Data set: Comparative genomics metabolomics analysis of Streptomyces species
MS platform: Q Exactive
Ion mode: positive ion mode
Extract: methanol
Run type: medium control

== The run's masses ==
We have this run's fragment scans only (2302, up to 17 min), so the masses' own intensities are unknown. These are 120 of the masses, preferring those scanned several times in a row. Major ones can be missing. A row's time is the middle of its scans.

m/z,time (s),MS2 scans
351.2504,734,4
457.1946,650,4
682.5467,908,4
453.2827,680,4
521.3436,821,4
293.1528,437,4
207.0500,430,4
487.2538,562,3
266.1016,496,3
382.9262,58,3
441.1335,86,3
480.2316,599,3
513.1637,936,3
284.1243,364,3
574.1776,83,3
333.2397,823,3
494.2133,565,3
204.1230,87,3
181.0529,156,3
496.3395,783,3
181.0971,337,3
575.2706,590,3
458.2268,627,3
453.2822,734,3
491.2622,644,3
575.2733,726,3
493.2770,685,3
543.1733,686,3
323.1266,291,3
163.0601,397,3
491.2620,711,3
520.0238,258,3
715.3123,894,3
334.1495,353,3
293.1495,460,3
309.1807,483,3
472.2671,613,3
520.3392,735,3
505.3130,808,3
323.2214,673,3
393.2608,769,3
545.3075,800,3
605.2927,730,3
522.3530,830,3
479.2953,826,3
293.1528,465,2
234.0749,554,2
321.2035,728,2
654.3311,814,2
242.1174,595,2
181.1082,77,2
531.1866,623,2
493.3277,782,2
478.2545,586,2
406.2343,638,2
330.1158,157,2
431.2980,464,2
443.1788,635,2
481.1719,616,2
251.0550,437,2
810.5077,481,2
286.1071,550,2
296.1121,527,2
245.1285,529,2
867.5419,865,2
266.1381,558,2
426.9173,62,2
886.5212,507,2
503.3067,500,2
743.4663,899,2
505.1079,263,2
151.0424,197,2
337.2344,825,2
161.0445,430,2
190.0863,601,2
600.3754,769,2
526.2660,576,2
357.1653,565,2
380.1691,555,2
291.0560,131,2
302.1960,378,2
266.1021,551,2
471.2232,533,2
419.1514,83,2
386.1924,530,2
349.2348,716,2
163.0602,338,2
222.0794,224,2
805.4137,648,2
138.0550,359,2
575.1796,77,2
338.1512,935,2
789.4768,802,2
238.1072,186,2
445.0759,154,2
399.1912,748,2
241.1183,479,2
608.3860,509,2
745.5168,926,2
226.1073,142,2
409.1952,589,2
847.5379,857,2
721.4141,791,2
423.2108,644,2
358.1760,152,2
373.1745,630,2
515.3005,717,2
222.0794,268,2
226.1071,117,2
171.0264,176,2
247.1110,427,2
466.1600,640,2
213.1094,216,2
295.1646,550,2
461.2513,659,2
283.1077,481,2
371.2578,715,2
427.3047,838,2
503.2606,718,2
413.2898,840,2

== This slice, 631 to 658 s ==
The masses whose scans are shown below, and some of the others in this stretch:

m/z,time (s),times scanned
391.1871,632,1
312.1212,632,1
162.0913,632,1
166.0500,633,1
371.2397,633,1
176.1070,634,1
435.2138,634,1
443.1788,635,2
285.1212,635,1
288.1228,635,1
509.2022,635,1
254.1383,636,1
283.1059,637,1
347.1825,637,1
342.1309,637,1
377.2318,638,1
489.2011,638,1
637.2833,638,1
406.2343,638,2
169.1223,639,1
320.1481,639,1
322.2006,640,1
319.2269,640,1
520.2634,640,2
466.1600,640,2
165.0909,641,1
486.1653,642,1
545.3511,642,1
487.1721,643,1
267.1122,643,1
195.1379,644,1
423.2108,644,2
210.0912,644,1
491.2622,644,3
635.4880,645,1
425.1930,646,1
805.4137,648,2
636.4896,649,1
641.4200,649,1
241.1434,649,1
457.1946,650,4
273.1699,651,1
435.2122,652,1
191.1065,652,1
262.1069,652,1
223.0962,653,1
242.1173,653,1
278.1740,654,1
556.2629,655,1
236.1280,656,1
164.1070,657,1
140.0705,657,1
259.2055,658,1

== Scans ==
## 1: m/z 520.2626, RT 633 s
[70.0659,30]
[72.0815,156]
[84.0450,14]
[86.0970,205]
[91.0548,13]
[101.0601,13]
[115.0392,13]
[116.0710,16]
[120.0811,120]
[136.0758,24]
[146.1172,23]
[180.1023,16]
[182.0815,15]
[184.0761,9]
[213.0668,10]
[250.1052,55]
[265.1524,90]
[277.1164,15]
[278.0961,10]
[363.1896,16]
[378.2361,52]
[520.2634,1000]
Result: Fragments with one fitting formula: 136.0758 C8H10NO+, 120.0811 C8H10N+, 116.0710 C5H10NO2+, 115.0392 C5H7O3+, 101.0601 C5H9O2+, 91.0548 C7H7+, 86.0970 C5H12N+, 84.0450 C4H6NO+.

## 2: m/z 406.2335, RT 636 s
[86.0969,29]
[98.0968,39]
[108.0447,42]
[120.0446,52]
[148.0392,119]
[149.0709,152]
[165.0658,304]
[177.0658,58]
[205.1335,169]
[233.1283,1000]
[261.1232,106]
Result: Level 4: C21H31N3O5 | [M+H]+.
Peaks:
- m/z 261.1232 C14H17N2O3+
- m/z 233.1283 C13H17N2O2+
- m/z 205.1335 C12H17N2O+
- m/z 177.0658 C9H9N2O2+
- m/z 165.0658 C8H9N2O2+
- m/z 149.0709 C8H9N2O+
- m/z 148.0392 C8H6NO2+
- m/z 120.0446 C7H6NO+
- m/z 108.0447 C6H6NO+

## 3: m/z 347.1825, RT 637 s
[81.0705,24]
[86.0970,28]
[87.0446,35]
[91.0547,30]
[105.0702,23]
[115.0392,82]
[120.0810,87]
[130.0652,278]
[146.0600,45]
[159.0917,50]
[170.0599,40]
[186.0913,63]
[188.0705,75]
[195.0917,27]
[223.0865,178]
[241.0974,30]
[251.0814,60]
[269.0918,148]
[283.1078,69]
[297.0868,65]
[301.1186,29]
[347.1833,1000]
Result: Fragments with one fitting formula: 159.0917 C10H11N2+, 146.0600 C9H8NO+, 130.0652 C9H8N+, 120.0810 C8H10N+, 115.0392 C5H7O3+, 105.0702 C8H9+, 91.0547 C7H7+, 87.0446 C4H7O2+, 86.0970 C5H12N+, 81.0705 C6H9+.

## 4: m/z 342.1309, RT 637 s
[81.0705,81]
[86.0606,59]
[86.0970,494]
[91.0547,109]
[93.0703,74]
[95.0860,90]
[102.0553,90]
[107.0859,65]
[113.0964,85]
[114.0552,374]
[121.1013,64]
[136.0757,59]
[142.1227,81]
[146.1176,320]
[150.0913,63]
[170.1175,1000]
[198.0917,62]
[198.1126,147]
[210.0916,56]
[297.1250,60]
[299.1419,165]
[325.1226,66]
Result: Tentative formulas, best first: C12H25NO8P+ 0.39. Fragments with one fitting formula: 170.1175 C9H16NO2+, 150.0913 C9H12NO+, 146.1176 C7H16NO2+, 142.1227 C8H16NO+, 136.0757 C8H10NO+, 121.1013 C9H13+, 114.0552 C5H8NO2+, 113.0964 C7H13O+, 107.0859 C8H11+, 102.0553 C4H8NO2+, 95.0860 C7H11+, 93.0703 C7H9+, 91.0547 C7H7+, 86.0970 C5H12N+, 86.0606 C4H8NO+, 81.0705 C6H9+.

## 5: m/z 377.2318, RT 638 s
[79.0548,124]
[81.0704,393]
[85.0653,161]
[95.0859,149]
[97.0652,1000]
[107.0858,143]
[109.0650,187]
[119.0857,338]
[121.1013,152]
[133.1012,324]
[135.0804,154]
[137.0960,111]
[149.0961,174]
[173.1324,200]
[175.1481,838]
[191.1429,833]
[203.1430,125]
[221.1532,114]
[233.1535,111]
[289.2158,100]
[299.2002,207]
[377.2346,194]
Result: Composition C22H33O5+; not identified further. Confidence 1.00.
Peaks:
- m/z 377.2346 C22H33O5+ (precursor)
- m/z 299.2002 C20H27O2+ loss of C2H6O3
- m/z 289.2158 C19H29O2+ loss of C3H4O3
- m/z 233.1535 C15H21O2+
- m/z 221.1532 C14H21O2+
- m/z 203.1430 C14H19O+
- m/z 191.1429 C13H19O+
- m/z 175.1481 C13H19+
- m/z 173.1324 C13H17+
- m/z 149.0961 C10H13O+
- m/z 137.0960 C9H13O+
- m/z 135.0804 C9H11O+
- m/z 133.1012 C10H13+
- m/z 121.1013 C9H13+
- m/z 119.0857 C9H11+
- m/z 109.0650 C7H9O+
- m/z 107.0858 C8H11+
- m/z 97.0652 C6H9O+
- m/z 95.0859 C7H11+
- m/z 85.0653 C5H9O+
- m/z 81.0704 C6H9+
- m/z 79.0548 C6H7+

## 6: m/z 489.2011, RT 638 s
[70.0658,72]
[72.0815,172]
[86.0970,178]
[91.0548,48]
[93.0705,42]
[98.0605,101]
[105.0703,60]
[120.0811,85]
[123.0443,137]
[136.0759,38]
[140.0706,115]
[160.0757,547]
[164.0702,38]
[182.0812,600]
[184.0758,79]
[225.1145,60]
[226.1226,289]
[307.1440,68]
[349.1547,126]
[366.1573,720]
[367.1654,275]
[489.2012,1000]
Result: Ion formula probably C28H29N2O6+. A better scan would help confirm this. Confidence 0.80.
Peaks:
- m/z 489.2012 C28H29N2O6+ (precursor)
- m/z 367.1654 C21H23N2O4+
- m/z 366.1573 C21H22N2O4+•
- m/z 349.1547 C21H21N2O3+
- m/z 307.1440 C19H19N2O2+
- m/z 226.1226 C15H16NO+
- m/z 184.0758 C12H10NO+
- m/z 182.0812 C9H12NO3+
- m/z 164.0702 C9H10NO2+
- m/z 160.0757 C10H10NO+
- m/z 140.0706 C7H10NO2+
- m/z 136.0759 C8H10NO+
- m/z 123.0443 C7H7O2+
- m/z 120.0811 C8H10N+
- m/z 105.0703 C8H9+
- m/z 98.0605 C5H8NO+
- m/z 93.0705 C7H9+
- m/z 91.0548 C7H7+
- m/z 86.0970 C5H12N+
- m/z 72.0815 C4H10N+
- m/z 70.0658 C4H8N+

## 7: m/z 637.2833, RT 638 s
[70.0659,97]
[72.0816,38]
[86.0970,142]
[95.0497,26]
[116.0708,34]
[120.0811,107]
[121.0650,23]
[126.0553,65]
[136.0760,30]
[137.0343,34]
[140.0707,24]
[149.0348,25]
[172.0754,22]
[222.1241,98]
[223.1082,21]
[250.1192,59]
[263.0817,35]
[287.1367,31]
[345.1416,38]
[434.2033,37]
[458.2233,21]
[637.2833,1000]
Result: Fragments with one fitting formula: 140.0707 C7H10NO2+, 136.0760 C8H10NO+, 126.0553 C6H8NO2+, 121.0650 C8H9O+, 120.0811 C8H10N+, 116.0708 C5H10NO2+, 95.0497 C6H7O+, 86.0970 C5H12N+.

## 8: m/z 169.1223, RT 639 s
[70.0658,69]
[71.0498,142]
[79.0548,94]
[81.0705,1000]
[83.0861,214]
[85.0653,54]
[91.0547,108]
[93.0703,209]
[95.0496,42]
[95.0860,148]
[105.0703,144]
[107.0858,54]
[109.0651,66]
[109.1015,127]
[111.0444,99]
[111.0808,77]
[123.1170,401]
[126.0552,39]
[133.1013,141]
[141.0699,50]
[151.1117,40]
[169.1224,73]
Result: Composition C10H17O2+; not identified further. Confidence 1.00.
Peaks:
- m/z 169.1224 C10H17O2+ (precursor)
- m/z 151.1117 C10H15O+ loss of H2O
- m/z 133.1013 C10H13+ loss of 2 H2O
- m/z 123.1170 C9H15+ loss of CH2O2
- m/z 111.0808 C7H11O+ loss of C3H6O
- m/z 111.0444 C6H7O2+ loss of C4H10
- m/z 109.1015 C8H13+ loss of C2H4O2
- m/z 109.0651 C7H9O+ loss of C3H8O
- m/z 107.0858 C8H11+ loss of C2H6O2
- m/z 105.0703 C8H9+
- m/z 95.0860 C7H11+ loss of C3H6O2
- m/z 95.0496 C6H7O+ loss of C4H10O
- m/z 93.0703 C7H9+ loss of C3H8O2
- m/z 91.0547 C7H7+
- m/z 85.0653 C5H9O+ loss of C5H8O
- m/z 83.0861 C6H11+ loss of C4H6O2
- m/z 81.0705 C6H9+ loss of C4H8O2
- m/z 79.0548 C6H7+ loss of C4H10O2
- m/z 71.0498 C4H7O+ loss of C6H10O

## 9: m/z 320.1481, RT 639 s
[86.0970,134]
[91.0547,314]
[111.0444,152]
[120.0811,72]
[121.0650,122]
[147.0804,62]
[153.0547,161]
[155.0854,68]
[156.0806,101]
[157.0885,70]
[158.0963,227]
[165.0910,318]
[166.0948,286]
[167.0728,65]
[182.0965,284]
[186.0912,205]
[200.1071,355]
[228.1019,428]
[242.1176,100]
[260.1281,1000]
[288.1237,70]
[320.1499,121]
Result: Precursor loses C2H4O2 to 260.1281, C6H10O5 to 158.0963. Fragments with one fitting formula: 158.0963 C11H12N+, 156.0806 C11H10N+, 155.0854 C12H11+, 153.0547 C8H9O3+, 147.0804 C10H11O+, 121.0650 C8H9O+, 120.0811 C8H10N+, 111.0444 C6H7O2+, 91.0547 C7H7+, 86.0970 C5H12N+.

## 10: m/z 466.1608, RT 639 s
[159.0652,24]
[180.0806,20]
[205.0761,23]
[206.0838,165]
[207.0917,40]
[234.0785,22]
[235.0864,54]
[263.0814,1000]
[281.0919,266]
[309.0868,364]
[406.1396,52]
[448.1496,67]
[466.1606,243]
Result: Best formula C24H23N3O7 as [M+H]+; not identified further.
Peaks:
- m/z 466.1606 C24H24N3O7+ (precursor)
- m/z 406.1396 C22H20N3O5+ loss of C2H4O2
- m/z 309.0868 C17H13N2O4+
- m/z 281.0919 C16H13N2O3+
- m/z 263.0814 C16H11N2O2+
- m/z 235.0864 C15H11N2O+
- m/z 206.0838 C14H10N2+•

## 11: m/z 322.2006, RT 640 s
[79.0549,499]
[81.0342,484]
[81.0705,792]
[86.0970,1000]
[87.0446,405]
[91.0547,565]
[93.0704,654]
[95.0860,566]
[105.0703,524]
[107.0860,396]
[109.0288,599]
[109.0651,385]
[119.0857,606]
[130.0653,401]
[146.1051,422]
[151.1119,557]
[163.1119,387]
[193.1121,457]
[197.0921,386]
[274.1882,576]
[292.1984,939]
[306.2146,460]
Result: Ion formula probably C18H28NO4+. Confidence 0.78.
Peaks:
- m/z 163.1119 C11H15O+
- m/z 151.1119 C10H15O+
- m/z 130.0653 C9H8N+
- m/z 119.0857 C9H11+
- m/z 109.0651 C7H9O+
- m/z 109.0288 C6H5O2+
- m/z 107.0860 C8H11+
- m/z 105.0703 C8H9+
- m/z 95.0860 C7H11+
- m/z 93.0704 C7H9+
- m/z 91.0547 C7H7+
- m/z 87.0446 C4H7O2+
- m/z 86.0970 C5H12N+
- m/z 81.0705 C6H9+
- m/z 81.0342 C5H5O+
- m/z 79.0549 C6H7+

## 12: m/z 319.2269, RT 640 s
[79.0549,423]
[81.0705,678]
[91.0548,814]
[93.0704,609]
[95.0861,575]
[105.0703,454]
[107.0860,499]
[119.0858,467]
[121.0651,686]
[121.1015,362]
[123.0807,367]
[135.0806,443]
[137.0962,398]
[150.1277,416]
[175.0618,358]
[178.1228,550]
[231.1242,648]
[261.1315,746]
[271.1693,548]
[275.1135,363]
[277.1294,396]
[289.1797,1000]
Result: Fragments with one fitting formula: 137.0962 C9H13O+, 135.0806 C9H11O+, 123.0807 C8H11O+, 121.1015 C9H13+, 121.0651 C8H9O+, 119.0858 C9H11+, 107.0860 C8H11+, 105.0703 C8H9+, 95.0861 C7H11+, 93.0704 C7H9+, 91.0548 C7H7+, 81.0705 C6H9+.

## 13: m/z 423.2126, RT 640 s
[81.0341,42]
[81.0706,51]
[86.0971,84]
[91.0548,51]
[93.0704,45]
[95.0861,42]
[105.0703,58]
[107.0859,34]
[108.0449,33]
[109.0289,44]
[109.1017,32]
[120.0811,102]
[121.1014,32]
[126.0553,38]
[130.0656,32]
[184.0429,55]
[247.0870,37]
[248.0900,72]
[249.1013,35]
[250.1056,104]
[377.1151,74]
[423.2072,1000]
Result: Tentative formulas, best first: C21H31N2O7+ 0.25. Fragments with one fitting formula: 130.0656 C9H8N+, 126.0553 C6H8NO2+, 121.1014 C9H13+, 120.0811 C8H10N+, 109.1017 C8H13+, 109.0289 C6H5O2+, 108.0449 C6H6NO+, 107.0859 C8H11+, 105.0703 C8H9+, 95.0861 C7H11+, 93.0704 C7H9+, 91.0548 C7H7+, 86.0971 C5H12N+, 81.0341 C5H5O+.

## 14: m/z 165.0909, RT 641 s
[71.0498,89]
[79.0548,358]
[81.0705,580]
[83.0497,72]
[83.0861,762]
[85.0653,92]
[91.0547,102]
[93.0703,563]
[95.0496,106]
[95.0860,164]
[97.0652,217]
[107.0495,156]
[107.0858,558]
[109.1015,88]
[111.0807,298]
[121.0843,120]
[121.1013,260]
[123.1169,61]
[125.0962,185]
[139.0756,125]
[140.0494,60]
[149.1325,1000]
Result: Composition C10H13O2+; not identified further. Confidence 1.00.
Structure candidates for C10H12O2 [M+H]+, most likely first:
- Eugenol, C=CCc1ccc(O)c(OC)c1, p=4%
- 1-phenylethyl acetate, CC(=O)OC(C)c1ccccc1, p=4%
- Benzyl propionate, CCC(=O)OCc1ccccc1, p=3%
- other, p=89%
Peaks:
- m/z 139.0756 C8H11O2+ loss of C2H2
- m/z 121.1013 C9H13+ loss of CO2
- m/z 111.0807 C7H11O+ loss of C3H2O
- m/z 109.1015 C8H13+ loss of C2O2
- m/z 107.0858 C8H11+ loss of C2H2O2
- m/z 107.0495 C7H7O+ loss of C3H6O
- m/z 97.0652 C6H9O+ loss of C4H4O
- m/z 95.0860 C7H11+ loss of C3H2O2
- m/z 95.0496 C6H7O+ loss of C4H6O
- m/z 93.0703 C7H9+ loss of C3H4O2
- m/z 91.0547 C7H7+ loss of C3H6O2
- m/z 85.0653 C5H9O+ loss of C5H4O
- m/z 83.0861 C6H11+ loss of C4H2O2
- m/z 83.0497 C5H7O+ loss of C5H6O
- m/z 81.0705 C6H9+ loss of C4H4O2
- m/z 79.0548 C6H7+ loss of C4H6O2
- m/z 71.0498 C4H7O+ loss of C6H6O

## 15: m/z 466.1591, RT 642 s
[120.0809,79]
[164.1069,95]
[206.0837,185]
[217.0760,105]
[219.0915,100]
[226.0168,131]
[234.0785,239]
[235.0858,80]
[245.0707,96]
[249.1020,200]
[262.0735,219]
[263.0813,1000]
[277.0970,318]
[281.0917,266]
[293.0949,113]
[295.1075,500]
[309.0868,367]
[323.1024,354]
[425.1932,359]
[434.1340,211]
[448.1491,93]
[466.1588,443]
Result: Precursor loses CH4O to 434.1340, C8H13NO5 to 263.0813. Fragments with one fitting formula: 164.1069 C10H14NO+, 120.0809 C8H10N+.

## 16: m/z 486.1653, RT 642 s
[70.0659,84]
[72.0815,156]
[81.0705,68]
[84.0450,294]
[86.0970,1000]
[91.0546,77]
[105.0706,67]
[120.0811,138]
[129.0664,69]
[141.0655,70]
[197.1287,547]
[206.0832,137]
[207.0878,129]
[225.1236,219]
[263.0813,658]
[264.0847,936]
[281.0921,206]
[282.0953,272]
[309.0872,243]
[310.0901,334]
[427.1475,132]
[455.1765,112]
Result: Tentative formulas, best first: C19H28N5O8S+ 0.15. Fragments with one fitting formula: 129.0664 C5H9N2O2+, 120.0811 C8H10N+, 91.0546 C7H7+, 86.0970 C5H12N+, 84.0450 C4H6NO+, 81.0705 C6H9+.

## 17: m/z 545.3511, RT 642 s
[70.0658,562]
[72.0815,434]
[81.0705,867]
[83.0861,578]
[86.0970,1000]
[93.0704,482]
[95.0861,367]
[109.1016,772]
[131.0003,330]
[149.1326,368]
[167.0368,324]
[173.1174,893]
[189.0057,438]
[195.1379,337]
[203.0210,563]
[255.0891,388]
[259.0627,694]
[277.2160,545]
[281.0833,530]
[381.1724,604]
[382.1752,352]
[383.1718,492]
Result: Fragments with one fitting formula: 173.1174 C9H17O3+, 149.1326 C11H17+, 109.1016 C8H13+, 95.0861 C7H11+, 93.0704 C7H9+, 86.0970 C5H12N+, 83.0861 C6H11+, 81.0705 C6H9+.

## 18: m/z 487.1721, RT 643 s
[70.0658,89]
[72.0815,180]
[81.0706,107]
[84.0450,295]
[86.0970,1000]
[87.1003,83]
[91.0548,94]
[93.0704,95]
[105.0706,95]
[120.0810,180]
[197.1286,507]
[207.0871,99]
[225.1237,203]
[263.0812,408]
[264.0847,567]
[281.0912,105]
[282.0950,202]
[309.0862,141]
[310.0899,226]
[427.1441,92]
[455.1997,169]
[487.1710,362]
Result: Tentative formulas, best first: C25H31N2O4S2+ 0.56. Top candidate: [M+H]+ of C25H30N2O4S2. Assuming C25H31N2O4S2+: fragment formulas: 455.1997 C25H31N2O4S+, 310.0899 C18H16NO2S+, 282.0950 C17H16NOS+, 264.0847 C17H14NS+, 263.0812 C16H11N2O2+, 225.1237 C11H17N2O3+, 207.0871 C9H19OS2+, 197.1286 C10H17N2O2+, 120.0810 C8H10N+, 105.0706 C8H9+, 93.0704 C7H9+, 91.0548 C7H7+, 86.0970 C5H12N+, 84.0450 C4H6NO+, 81.0706 C6H9+, 72.0815 C4H10N+, 70.0658 C4H8N+.

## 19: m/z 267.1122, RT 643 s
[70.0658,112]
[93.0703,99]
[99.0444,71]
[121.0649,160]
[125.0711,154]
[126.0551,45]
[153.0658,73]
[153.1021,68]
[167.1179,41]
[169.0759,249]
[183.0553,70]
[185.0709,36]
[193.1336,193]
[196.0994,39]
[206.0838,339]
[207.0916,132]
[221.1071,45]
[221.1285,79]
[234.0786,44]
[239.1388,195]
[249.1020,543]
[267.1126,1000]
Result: Likely formula C16H14N2O2 ([M+H]+, ion C16H15N2O2+). Confidence 0.81.
Structure candidates for C16H14N2O2 [M+H]+, most likely first:
- CC(=O)CCC(=O)c1nccc2c1[nH]c1ccccc12 (in silico), p=12%
- other, p=88%
Peaks:
- m/z 267.1126 C16H15N2O2+ (precursor)
- m/z 249.1020 C16H13N2O+ loss of H2O
- m/z 221.1071 C15H13N2+ loss of CH2O2
- m/z 207.0916 C14H11N2+ loss of C2H4O2
- m/z 206.0838 C14H10N2+•
- m/z 185.0709 C11H9N2O+ loss of C5H6O
- m/z 183.0553 C11H7N2O+ loss of C5H8O
- m/z 169.0759 C11H9N2+ loss of C5H6O2
- m/z 153.0658 C7H9N2O2+
- m/z 126.0551 C6H8NO2+
- m/z 125.0711 C6H9N2O+
- m/z 121.0649 C8H9O+
- m/z 99.0444 C5H7O2+
- m/z 93.0703 C7H9+
- m/z 70.0658 C4H8N+

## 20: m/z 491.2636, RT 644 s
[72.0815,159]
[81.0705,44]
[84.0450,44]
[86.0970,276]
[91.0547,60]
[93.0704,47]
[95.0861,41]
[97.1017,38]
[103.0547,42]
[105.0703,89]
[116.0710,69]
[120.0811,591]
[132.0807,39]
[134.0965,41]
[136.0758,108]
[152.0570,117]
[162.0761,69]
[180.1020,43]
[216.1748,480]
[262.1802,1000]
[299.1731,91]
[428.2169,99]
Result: Fragments with one fitting formula: 162.0761 C6H12NO4+, 136.0758 C8H10NO+, 120.0811 C8H10N+, 116.0710 C5H10NO2+, 105.0703 C8H9+, 91.0547 C7H7+, 86.0970 C5H12N+.

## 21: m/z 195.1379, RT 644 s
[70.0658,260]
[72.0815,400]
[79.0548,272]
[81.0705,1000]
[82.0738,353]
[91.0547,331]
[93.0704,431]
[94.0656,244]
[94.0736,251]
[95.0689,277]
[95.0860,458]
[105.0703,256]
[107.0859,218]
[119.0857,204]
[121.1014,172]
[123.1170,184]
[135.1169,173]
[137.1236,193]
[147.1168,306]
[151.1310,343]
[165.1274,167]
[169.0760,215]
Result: Precursor loses CH2O to 165.1274, C2H4O2 to 135.1169. Fragments with one fitting formula: 165.1274 C11H17O+, 147.1168 C11H15+, 135.1169 C10H15+, 123.1170 C9H15+, 121.1014 C9H13+, 119.0857 C9H11+, 107.0859 C8H11+, 105.0703 C8H9+, 95.0860 C7H11+, 93.0704 C7H9+, 91.0547 C7H7+, 81.0705 C6H9+, 79.0548 C6H7+.

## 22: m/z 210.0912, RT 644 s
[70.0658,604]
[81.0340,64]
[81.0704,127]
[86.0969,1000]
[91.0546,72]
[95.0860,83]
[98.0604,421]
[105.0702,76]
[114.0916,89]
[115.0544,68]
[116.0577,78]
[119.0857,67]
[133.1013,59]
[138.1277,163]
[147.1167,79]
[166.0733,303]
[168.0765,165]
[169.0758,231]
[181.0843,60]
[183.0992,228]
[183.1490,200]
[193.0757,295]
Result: Ion formula probably C14H12NO+. The call may need more than this one scan.

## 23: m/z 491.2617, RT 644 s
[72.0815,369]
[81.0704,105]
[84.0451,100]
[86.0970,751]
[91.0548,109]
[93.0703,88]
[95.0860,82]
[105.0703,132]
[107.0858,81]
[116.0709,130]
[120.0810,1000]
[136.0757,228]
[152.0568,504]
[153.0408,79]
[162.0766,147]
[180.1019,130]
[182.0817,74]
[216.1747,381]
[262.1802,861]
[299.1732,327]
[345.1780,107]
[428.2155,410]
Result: Fragments with one fitting formula: 162.0766 C6H12NO4+, 136.0757 C8H10NO+, 120.0810 C8H10N+, 116.0709 C5H10NO2+, 107.0858 C8H11+, 105.0703 C8H9+, 95.0860 C7H11+, 93.0703 C7H9+, 91.0548 C7H7+, 86.0970 C5H12N+, 81.0704 C6H9+.

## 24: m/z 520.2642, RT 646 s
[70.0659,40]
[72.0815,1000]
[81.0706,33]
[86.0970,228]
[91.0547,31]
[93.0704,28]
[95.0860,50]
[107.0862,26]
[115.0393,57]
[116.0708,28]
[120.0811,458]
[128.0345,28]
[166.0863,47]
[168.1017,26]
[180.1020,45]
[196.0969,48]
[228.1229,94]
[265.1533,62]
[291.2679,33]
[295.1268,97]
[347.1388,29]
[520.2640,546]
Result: Fragments with one fitting formula: 120.0811 C8H10N+, 115.0393 C5H7O3+, 86.0970 C5H12N+.

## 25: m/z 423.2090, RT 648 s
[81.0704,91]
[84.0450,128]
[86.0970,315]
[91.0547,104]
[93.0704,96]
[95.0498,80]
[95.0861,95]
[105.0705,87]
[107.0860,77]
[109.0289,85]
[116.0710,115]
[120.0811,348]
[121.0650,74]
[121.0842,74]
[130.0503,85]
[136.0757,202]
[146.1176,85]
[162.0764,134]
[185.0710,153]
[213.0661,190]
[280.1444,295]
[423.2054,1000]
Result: Fragments with one fitting formula: 162.0764 C6H12NO4+, 146.1176 C7H16NO2+, 136.0757 C8H10NO+, 130.0503 C5H8NO3+, 121.0650 C8H9O+, 120.0811 C8H10N+, 116.0710 C5H10NO2+, 109.0289 C6H5O2+, 107.0860 C8H11+, 105.0705 C8H9+, 95.0861 C7H11+, 95.0498 C6H7O+, 93.0704 C7H9+, 91.0547 C7H7+, 86.0970 C5H12N+, 84.0450 C4H6NO+, 81.0704 C6H9+.

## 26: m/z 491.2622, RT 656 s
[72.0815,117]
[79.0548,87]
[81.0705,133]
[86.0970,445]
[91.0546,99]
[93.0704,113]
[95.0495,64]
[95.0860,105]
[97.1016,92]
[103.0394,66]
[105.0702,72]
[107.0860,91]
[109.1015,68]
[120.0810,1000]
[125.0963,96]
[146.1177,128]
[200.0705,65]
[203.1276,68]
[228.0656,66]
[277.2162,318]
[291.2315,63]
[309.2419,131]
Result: Fragments with one fitting formula: 146.1177 C7H16NO2+, 125.0963 C8H13O+, 120.0810 C8H10N+, 109.1015 C8H13+, 107.0860 C8H11+, 105.0702 C8H9+, 103.0394 C4H7O3+, 97.1016 C7H13+, 95.0860 C7H11+, 95.0495 C6H7O+, 93.0704 C7H9+, 91.0546 C7H7+, 86.0970 C5H12N+, 81.0705 C6H9+, 79.0548 C6H7+.

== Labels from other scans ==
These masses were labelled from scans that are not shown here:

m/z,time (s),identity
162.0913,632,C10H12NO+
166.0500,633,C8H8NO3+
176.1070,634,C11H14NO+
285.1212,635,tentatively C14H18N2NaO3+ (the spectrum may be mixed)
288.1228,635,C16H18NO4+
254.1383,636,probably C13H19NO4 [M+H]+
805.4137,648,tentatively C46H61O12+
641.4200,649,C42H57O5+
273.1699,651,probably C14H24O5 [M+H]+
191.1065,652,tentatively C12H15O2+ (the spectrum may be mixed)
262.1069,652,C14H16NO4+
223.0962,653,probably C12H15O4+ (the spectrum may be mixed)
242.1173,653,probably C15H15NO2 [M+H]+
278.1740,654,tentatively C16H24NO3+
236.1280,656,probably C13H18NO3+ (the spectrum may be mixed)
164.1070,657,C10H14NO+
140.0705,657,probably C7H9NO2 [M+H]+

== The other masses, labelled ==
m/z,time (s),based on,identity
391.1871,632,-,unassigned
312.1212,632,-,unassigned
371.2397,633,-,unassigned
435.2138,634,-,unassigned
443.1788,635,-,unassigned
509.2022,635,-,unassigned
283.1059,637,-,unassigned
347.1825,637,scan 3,unassigned
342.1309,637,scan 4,unassigned
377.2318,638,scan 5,C22H33O5+
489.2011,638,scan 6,tentatively C28H29N2O6+
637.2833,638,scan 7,unassigned
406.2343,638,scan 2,probably C21H31N3O5 [M+H]+
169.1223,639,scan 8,C10H17O2+
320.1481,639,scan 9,unassigned
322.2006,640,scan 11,tentatively C18H28NO4+
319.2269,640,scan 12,unassigned
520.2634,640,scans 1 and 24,unassigned
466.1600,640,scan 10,probably C24H23N3O7 [M+H]+
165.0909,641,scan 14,C10H13O2+
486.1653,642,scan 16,unassigned
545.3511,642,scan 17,unassigned
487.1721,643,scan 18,unassigned
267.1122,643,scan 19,probably C16H14N2O2 [M+H]+
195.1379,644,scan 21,unassigned
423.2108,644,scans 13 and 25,unassigned
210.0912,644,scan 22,tentatively C14H12NO+
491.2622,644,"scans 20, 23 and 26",unassigned
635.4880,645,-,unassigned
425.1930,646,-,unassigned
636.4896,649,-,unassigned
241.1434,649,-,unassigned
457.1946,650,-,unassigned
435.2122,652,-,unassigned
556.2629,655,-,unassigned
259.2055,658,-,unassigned